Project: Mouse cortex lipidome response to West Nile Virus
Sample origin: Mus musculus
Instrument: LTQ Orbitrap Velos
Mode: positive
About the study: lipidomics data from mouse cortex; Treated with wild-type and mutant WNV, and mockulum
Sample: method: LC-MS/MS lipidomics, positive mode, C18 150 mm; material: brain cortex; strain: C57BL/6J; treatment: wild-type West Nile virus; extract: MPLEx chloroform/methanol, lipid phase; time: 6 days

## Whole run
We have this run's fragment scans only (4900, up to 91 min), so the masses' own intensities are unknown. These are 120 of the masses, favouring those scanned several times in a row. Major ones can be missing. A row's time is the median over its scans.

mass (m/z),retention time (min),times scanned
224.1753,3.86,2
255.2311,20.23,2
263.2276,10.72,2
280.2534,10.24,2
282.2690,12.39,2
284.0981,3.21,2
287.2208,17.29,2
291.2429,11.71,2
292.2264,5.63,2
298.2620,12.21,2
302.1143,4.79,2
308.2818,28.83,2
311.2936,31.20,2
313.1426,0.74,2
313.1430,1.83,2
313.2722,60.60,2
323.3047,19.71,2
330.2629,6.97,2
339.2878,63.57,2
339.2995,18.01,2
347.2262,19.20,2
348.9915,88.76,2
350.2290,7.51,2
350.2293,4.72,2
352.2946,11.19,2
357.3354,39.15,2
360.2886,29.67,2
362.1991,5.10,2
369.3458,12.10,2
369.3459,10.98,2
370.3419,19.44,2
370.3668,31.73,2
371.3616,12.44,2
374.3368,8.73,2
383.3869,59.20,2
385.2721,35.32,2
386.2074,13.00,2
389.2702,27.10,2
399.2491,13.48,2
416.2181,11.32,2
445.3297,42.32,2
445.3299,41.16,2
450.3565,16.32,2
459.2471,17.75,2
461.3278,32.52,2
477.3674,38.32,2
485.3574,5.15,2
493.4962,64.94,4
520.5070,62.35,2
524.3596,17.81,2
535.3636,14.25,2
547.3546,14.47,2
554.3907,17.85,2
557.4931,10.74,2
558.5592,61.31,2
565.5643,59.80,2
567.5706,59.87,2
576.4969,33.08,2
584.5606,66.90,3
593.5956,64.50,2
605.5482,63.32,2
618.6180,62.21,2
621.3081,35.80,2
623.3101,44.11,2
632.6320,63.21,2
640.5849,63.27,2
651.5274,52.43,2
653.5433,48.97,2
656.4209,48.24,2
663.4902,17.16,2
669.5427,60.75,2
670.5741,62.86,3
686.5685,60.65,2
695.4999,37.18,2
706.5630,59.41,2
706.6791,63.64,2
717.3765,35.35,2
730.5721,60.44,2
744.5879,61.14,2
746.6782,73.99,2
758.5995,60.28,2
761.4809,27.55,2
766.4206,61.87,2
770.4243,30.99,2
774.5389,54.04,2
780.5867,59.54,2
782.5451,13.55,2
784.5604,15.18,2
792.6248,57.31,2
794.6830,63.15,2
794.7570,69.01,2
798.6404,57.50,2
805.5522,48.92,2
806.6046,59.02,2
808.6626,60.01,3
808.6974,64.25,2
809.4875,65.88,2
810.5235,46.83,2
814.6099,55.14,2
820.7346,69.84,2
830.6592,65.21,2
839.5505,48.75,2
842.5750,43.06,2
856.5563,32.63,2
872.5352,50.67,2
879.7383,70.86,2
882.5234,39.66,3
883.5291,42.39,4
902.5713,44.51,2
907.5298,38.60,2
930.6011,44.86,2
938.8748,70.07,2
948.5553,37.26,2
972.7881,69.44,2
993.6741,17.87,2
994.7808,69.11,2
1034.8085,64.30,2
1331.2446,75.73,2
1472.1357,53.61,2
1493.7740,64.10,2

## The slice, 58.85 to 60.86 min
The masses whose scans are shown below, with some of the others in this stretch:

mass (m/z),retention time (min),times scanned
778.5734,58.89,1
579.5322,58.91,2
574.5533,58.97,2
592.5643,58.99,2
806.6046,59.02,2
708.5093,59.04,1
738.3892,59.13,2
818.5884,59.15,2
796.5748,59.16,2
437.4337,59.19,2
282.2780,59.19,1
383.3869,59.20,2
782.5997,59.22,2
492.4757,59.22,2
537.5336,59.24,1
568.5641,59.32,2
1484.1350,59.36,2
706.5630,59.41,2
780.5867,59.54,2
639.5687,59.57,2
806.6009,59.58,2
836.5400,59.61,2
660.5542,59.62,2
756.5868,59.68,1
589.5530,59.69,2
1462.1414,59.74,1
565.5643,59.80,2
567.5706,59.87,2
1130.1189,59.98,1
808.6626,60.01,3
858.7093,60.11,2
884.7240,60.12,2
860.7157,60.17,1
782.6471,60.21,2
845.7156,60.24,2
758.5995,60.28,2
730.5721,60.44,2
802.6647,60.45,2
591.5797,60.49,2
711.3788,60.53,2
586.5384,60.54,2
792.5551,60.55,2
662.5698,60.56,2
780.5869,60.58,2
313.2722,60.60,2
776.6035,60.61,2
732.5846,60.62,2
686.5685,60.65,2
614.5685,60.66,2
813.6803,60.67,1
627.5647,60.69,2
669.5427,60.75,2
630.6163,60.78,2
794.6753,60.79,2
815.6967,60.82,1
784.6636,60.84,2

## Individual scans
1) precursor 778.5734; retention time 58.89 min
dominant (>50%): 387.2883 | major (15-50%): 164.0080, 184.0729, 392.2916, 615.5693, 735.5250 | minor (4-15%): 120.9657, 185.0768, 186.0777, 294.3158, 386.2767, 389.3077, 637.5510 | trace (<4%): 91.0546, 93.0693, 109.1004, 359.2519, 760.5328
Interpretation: Ion formula C45H81NO7P+; adduct and structure open. (p = 0.91). Class: Glycerophospholipids.
Peaks: 184.0729 C5H15NO4P+; 294.3158 C20H40N+; 387.2883 C25H39O3+; 392.2916 C20H43NO4P+; 615.5693 C41H75O3+

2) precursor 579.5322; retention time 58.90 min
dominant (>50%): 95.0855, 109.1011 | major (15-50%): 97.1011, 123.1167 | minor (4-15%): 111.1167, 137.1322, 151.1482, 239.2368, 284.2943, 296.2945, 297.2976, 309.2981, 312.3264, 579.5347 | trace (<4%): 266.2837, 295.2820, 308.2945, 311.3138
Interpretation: Tentative composition C37H71O4+.
Peaks: 95.0855 C7H11+; 97.1011 C7H13+; 109.1011 C8H13+; 111.1167 C8H15+; 123.1167 C9H15+; 137.1322 C10H17+; 151.1482 C11H19+; 239.2368 C16H31O+; 579.5347 precursor

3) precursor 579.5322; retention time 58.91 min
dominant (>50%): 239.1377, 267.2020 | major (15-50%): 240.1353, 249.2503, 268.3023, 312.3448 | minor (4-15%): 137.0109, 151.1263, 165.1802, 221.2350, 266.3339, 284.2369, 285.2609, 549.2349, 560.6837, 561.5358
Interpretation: Ion formula C37H71O4+; adduct and structure open. A better scan would help confirm this.

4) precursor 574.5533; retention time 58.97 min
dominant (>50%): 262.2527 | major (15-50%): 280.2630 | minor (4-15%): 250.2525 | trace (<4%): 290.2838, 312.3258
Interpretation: Ion formula C38H72NO2+; adduct and structure open. (p = 1.00). Class: Fatty Acyls.
Peaks: 250.2525 C17H32N+; 262.2527 C18H32N+; 280.2630 C18H34NO+

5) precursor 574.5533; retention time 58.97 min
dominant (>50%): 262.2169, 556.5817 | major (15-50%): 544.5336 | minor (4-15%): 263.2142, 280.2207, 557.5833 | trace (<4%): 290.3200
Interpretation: Ion formula C38H72NO2+; adduct and structure open. A better scan would help confirm this. Much of the strong signal is not assigned to this ion.

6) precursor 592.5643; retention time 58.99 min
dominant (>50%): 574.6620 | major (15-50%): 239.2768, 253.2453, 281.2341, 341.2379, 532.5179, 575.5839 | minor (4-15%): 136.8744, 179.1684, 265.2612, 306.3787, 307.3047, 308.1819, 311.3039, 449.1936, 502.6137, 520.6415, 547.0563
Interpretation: Ion formula C38H74NO3+; adduct and structure open. A better scan would help confirm this.

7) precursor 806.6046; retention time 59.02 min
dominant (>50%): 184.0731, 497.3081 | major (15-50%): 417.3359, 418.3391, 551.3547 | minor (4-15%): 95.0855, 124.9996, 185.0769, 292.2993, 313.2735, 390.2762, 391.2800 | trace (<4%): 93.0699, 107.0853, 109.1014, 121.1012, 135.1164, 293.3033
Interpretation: Tentative composition C47H85NO7P+. A better scan would help confirm this.

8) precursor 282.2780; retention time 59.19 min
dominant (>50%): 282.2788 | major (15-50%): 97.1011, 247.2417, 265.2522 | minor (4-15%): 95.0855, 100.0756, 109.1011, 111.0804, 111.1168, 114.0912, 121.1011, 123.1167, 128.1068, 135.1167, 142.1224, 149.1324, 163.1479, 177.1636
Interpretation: Ion formula C18H36NO+; adduct and structure open. (p = 1.00). Class: Fatty Acyls.
Peaks: 95.0855 C7H11+; 97.1011 C7H13+; 100.0756 C5H10NO+; 109.1011 C8H13+; 111.0804 C7H11O+; 111.1168 C8H15+; 114.0912 C6H12NO+; 121.1011 C9H13+; 123.1167 C9H15+; 128.1068 C7H14NO+; 135.1167 C10H15+; 142.1224 C8H16NO+; 149.1324 C11H17+; 247.2417 C18H31+ (H2O + NH3 lost); 265.2522 C18H33O+ (NH3 lost); 282.2788 precursor

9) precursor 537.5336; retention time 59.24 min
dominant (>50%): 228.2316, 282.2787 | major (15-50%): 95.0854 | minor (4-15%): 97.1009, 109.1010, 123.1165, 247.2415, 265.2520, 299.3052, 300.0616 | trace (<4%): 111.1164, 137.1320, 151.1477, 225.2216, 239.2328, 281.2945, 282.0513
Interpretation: Ion C34H69N2O2+, likely [M+H]+ of C34H68N2O2; structure open. (p = 0.96). Class: Fatty Acyls.
Peaks: 95.0854 C7H11+; 97.1009 C7H13+; 109.1010 C8H13+; 123.1165 C9H15+; 228.2316 C14H30NO+; 247.2415 C18H31+; 265.2520 C18H33O+; 282.2787 C18H36NO+; 299.3052 C18H39N2O+

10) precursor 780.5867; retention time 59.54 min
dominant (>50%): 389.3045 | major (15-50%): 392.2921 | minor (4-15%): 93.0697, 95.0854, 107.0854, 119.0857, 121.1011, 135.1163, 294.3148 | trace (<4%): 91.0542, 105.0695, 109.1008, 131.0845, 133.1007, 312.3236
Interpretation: Ion formula C45H83NO7P+; adduct and structure open. (p = 1.00). Class: Glycerophospholipids.
Peaks: 93.0697 C7H9+; 95.0854 C7H11+; 107.0854 C8H11+; 119.0857 C9H11+; 121.1011 C9H13+; 135.1163 C10H15+; 294.3148 C20H40N+; 389.3045 C25H41O3+; 392.2921 C20H43NO4P+

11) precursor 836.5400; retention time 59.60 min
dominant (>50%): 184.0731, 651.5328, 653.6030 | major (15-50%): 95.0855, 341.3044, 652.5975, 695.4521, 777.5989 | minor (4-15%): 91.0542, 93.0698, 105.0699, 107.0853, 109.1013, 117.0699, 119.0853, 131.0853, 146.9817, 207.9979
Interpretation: Ion C46H79NO10P+, likely [M+H]+ of C46H78NO10P; structure open. (p = 0.97).
Peaks: 91.0542 C7H7+; 93.0698 C7H9+; 95.0855 C7H11+; 105.0699 C8H9+; 107.0853 C8H11+; 109.1013 C8H13+; 117.0699 C9H9+; 119.0853 C9H11+; 131.0853 C10H11+; 184.0731 C5H15NO4P+; 341.3044 C21H41O3+; 695.4521 C38H66NO8P+•

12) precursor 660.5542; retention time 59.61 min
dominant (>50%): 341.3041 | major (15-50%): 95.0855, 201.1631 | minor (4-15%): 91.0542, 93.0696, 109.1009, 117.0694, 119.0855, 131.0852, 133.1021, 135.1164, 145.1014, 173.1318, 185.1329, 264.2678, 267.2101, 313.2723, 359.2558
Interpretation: Ion C41H74NO5+, likely [M+NH4]+ of C41H70O5; structure open. (p = 0.97). Class: Glycerolipids.
Peaks: 91.0542 C7H7+; 93.0696 C7H9+; 95.0855 C7H11+; 109.1009 C8H13+; 117.0694 C9H9+; 119.0855 C9H11+; 131.0852 C10H11+; 135.1164 C10H15+; 145.1014 C11H13+; 173.1318 C13H17+; 185.1329 C14H17+; 201.1631 C15H21+; 264.2678 C18H34N+; 267.2101 C20H27+; 313.2723 C19H37O3+; 341.3041 C21H41O3+

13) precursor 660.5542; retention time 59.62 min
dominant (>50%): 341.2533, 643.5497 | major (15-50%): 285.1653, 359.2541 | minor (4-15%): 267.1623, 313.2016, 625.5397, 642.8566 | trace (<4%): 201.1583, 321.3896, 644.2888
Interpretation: Ion formula C41H74NO5+; adduct and structure open. A better scan would help confirm this.

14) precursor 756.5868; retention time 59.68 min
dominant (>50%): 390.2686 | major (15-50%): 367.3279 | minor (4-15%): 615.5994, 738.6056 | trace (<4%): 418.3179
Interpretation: Ion formula C43H83NO7P+; adduct and structure open. (p = 0.97) Class: Glycerophospholipids.

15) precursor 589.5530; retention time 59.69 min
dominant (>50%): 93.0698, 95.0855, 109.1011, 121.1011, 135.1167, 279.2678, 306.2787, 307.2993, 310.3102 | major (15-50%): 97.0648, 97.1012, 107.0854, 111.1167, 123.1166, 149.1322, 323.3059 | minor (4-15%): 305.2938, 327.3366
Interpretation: Ion formula C39H73O3+; adduct and structure open. (p = 0.99).
Peaks: 93.0698 C7H9+; 95.0855 C7H11+; 97.0648 C6H9O+; 97.1012 C7H13+; 107.0854 C8H11+; 109.1011 C8H13+; 111.1167 C8H15+; 121.1011 C9H13+; 123.1166 C9H15+; 135.1167 C10H15+; 149.1322 C11H17+; 279.2678 C19H35O+; 307.2993 C21H39O+

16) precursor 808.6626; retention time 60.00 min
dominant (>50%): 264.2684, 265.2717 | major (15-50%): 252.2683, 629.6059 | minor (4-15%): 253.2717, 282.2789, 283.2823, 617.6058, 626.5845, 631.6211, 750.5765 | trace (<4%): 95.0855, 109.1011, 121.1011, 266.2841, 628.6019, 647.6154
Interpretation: The fragments point to hexosylceramide: HexCer 18:1;O2/24:2, C48H89NO8, [M+H]+.
Peaks: 252.2683 C17H34N+; 264.2684 C18H34N+; 282.2789 C18H36NO+; 626.5845 C42H76NO2+; 629.6059 C39H81O5+

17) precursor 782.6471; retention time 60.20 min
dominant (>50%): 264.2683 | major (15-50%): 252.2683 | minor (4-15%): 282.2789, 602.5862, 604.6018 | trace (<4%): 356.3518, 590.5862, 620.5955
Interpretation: [M+H]+ of HexCer 18:1;O2/22:1, C46H87NO8 (rule-based lipid annotation). Double-bond positions are not determined.
Peaks: 252.2683 C17H34N+; 264.2683 C18H34N+; 282.2789 C18H36NO+; 602.5862 C40H76NO2+; 604.6018 C40H78NO2+

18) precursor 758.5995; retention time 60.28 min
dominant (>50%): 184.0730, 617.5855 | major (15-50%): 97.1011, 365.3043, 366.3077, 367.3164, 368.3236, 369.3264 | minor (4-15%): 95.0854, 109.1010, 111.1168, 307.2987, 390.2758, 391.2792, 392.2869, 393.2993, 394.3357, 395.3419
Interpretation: Precursor ion composition C43H85NO7P+; no structure assigned.
Peaks: 95.0854 C7H11+; 97.1011 C7H13+; 109.1010 C8H13+; 111.1168 C8H15+; 184.0730 C5H15NO4P+; 307.2987 C21H39O+; 365.3043 C23H41O3+; 390.2758 C20H41NO4P+; 393.2993 C24H41O4+; 617.5855 C41H77O3+

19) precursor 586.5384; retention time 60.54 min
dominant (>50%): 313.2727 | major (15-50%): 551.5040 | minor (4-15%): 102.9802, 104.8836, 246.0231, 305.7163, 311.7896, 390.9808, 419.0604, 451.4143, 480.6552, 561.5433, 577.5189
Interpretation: DG 16:0_16:0, C35H68O5, [M+NH4]+; diacylglycerol by its class-specific fragments.
Peaks: 313.2727 C19H37O3+; 551.5040 C35H67O4+ (H2O + NH3 lost)

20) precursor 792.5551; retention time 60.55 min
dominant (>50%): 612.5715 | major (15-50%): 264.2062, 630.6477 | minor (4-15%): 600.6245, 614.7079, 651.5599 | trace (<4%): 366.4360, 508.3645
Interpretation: Ion formula C45H79NO8P+; adduct and structure open. (p = 0.94). Class: Glycerophospholipids. A better scan would help confirm this.
Peaks: 612.5715 C41H74NO2+

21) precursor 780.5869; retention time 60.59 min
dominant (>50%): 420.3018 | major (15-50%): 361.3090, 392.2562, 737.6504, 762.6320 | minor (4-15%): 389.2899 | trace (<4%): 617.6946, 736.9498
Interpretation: Probably PE 40:3, C45H84NO8P, as [M+H-H2O]+. (p = 0.72).
Peaks: 361.3090 C24H41O2+

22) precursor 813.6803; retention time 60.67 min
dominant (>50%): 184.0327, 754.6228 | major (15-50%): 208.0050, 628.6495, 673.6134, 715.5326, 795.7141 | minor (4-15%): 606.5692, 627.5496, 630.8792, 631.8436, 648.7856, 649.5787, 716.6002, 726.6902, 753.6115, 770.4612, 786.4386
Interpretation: Tentative composition C47H94N2O6P+. A better scan would help confirm this.

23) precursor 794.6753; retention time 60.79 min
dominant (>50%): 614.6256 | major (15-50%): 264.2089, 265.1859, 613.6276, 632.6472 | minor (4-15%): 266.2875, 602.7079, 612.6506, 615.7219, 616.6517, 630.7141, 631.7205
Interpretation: Tentatively the lipid HexCer 42:2;O2 (C48H91NO8, [M+H-H2O]+). What was isolated is the M+2 isotope of that ion. (p = 0.54)

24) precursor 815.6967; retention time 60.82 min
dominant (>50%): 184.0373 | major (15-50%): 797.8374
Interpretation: Ion formula C47H96N2O6P+; adduct and structure open. (p = 0.93).
Peaks: 184.0373 C4H11NO5P+

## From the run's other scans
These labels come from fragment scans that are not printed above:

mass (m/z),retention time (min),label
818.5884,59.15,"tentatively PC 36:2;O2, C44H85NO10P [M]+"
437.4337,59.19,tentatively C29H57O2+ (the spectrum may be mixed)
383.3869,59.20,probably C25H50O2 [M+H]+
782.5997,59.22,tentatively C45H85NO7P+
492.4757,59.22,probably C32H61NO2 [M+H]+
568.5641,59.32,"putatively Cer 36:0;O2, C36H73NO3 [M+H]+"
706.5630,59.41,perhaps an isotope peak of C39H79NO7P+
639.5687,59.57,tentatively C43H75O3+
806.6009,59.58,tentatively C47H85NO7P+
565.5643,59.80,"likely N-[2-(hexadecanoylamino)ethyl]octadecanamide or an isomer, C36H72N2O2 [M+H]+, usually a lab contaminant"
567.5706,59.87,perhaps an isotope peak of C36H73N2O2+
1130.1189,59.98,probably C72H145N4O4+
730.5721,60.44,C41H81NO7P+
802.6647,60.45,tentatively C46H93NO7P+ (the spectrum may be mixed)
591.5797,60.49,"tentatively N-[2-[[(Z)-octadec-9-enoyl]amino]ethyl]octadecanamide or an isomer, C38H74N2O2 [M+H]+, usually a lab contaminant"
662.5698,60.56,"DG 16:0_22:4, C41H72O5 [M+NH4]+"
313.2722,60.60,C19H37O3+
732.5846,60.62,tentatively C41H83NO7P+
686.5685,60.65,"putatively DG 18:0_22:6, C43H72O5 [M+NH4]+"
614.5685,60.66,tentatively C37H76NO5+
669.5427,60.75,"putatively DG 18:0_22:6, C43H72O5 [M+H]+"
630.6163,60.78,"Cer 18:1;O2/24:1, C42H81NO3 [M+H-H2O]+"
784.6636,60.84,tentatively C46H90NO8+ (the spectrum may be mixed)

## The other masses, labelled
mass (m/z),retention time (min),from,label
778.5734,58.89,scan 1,C45H81NO7P+
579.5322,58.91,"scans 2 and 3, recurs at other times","tentatively C37H71O4+ (perhaps background, or a peak's tail)"
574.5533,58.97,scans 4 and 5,C38H72NO2+
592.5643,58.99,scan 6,probably C38H74NO3+
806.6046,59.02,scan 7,tentatively C47H85NO7P+
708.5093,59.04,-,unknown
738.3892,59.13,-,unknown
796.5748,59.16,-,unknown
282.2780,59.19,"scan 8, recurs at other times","C18H36NO+ (perhaps background, or a peak's tail)"
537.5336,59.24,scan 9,probably C34H68N2O2 [M+H]+
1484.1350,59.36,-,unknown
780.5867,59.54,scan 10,C45H83NO7P+
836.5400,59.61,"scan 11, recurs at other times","probably C46H78NO10P [M+H]+ (perhaps background, or a peak's tail)"
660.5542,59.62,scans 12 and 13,probably C41H70O5 [M+NH4]+
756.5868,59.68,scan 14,C43H83NO7P+
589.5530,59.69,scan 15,C39H73O3+
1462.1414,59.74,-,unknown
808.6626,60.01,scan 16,"HexCer 18:1;O2/24:2, C48H89NO8 [M+H]+"
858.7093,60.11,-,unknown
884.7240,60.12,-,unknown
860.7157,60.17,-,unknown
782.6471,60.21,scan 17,"HexCer 18:1;O2/22:1, C46H87NO8 [M+H]+"
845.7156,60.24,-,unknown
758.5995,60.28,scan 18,C43H85NO7P+
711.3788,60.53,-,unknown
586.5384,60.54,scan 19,"DG 16:0_16:0, C35H68O5 [M+NH4]+"
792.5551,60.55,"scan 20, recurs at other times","probably C45H79NO8P+ (perhaps background, or a peak's tail)"
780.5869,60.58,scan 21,"likely PE 40:3, C45H84NO8P [M+H-H2O]+"
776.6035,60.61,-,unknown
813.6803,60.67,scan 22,tentatively C47H94N2O6P+
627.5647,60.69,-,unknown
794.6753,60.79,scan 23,perhaps an isotope peak of C48H90NO7+
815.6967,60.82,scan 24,C47H96N2O6P+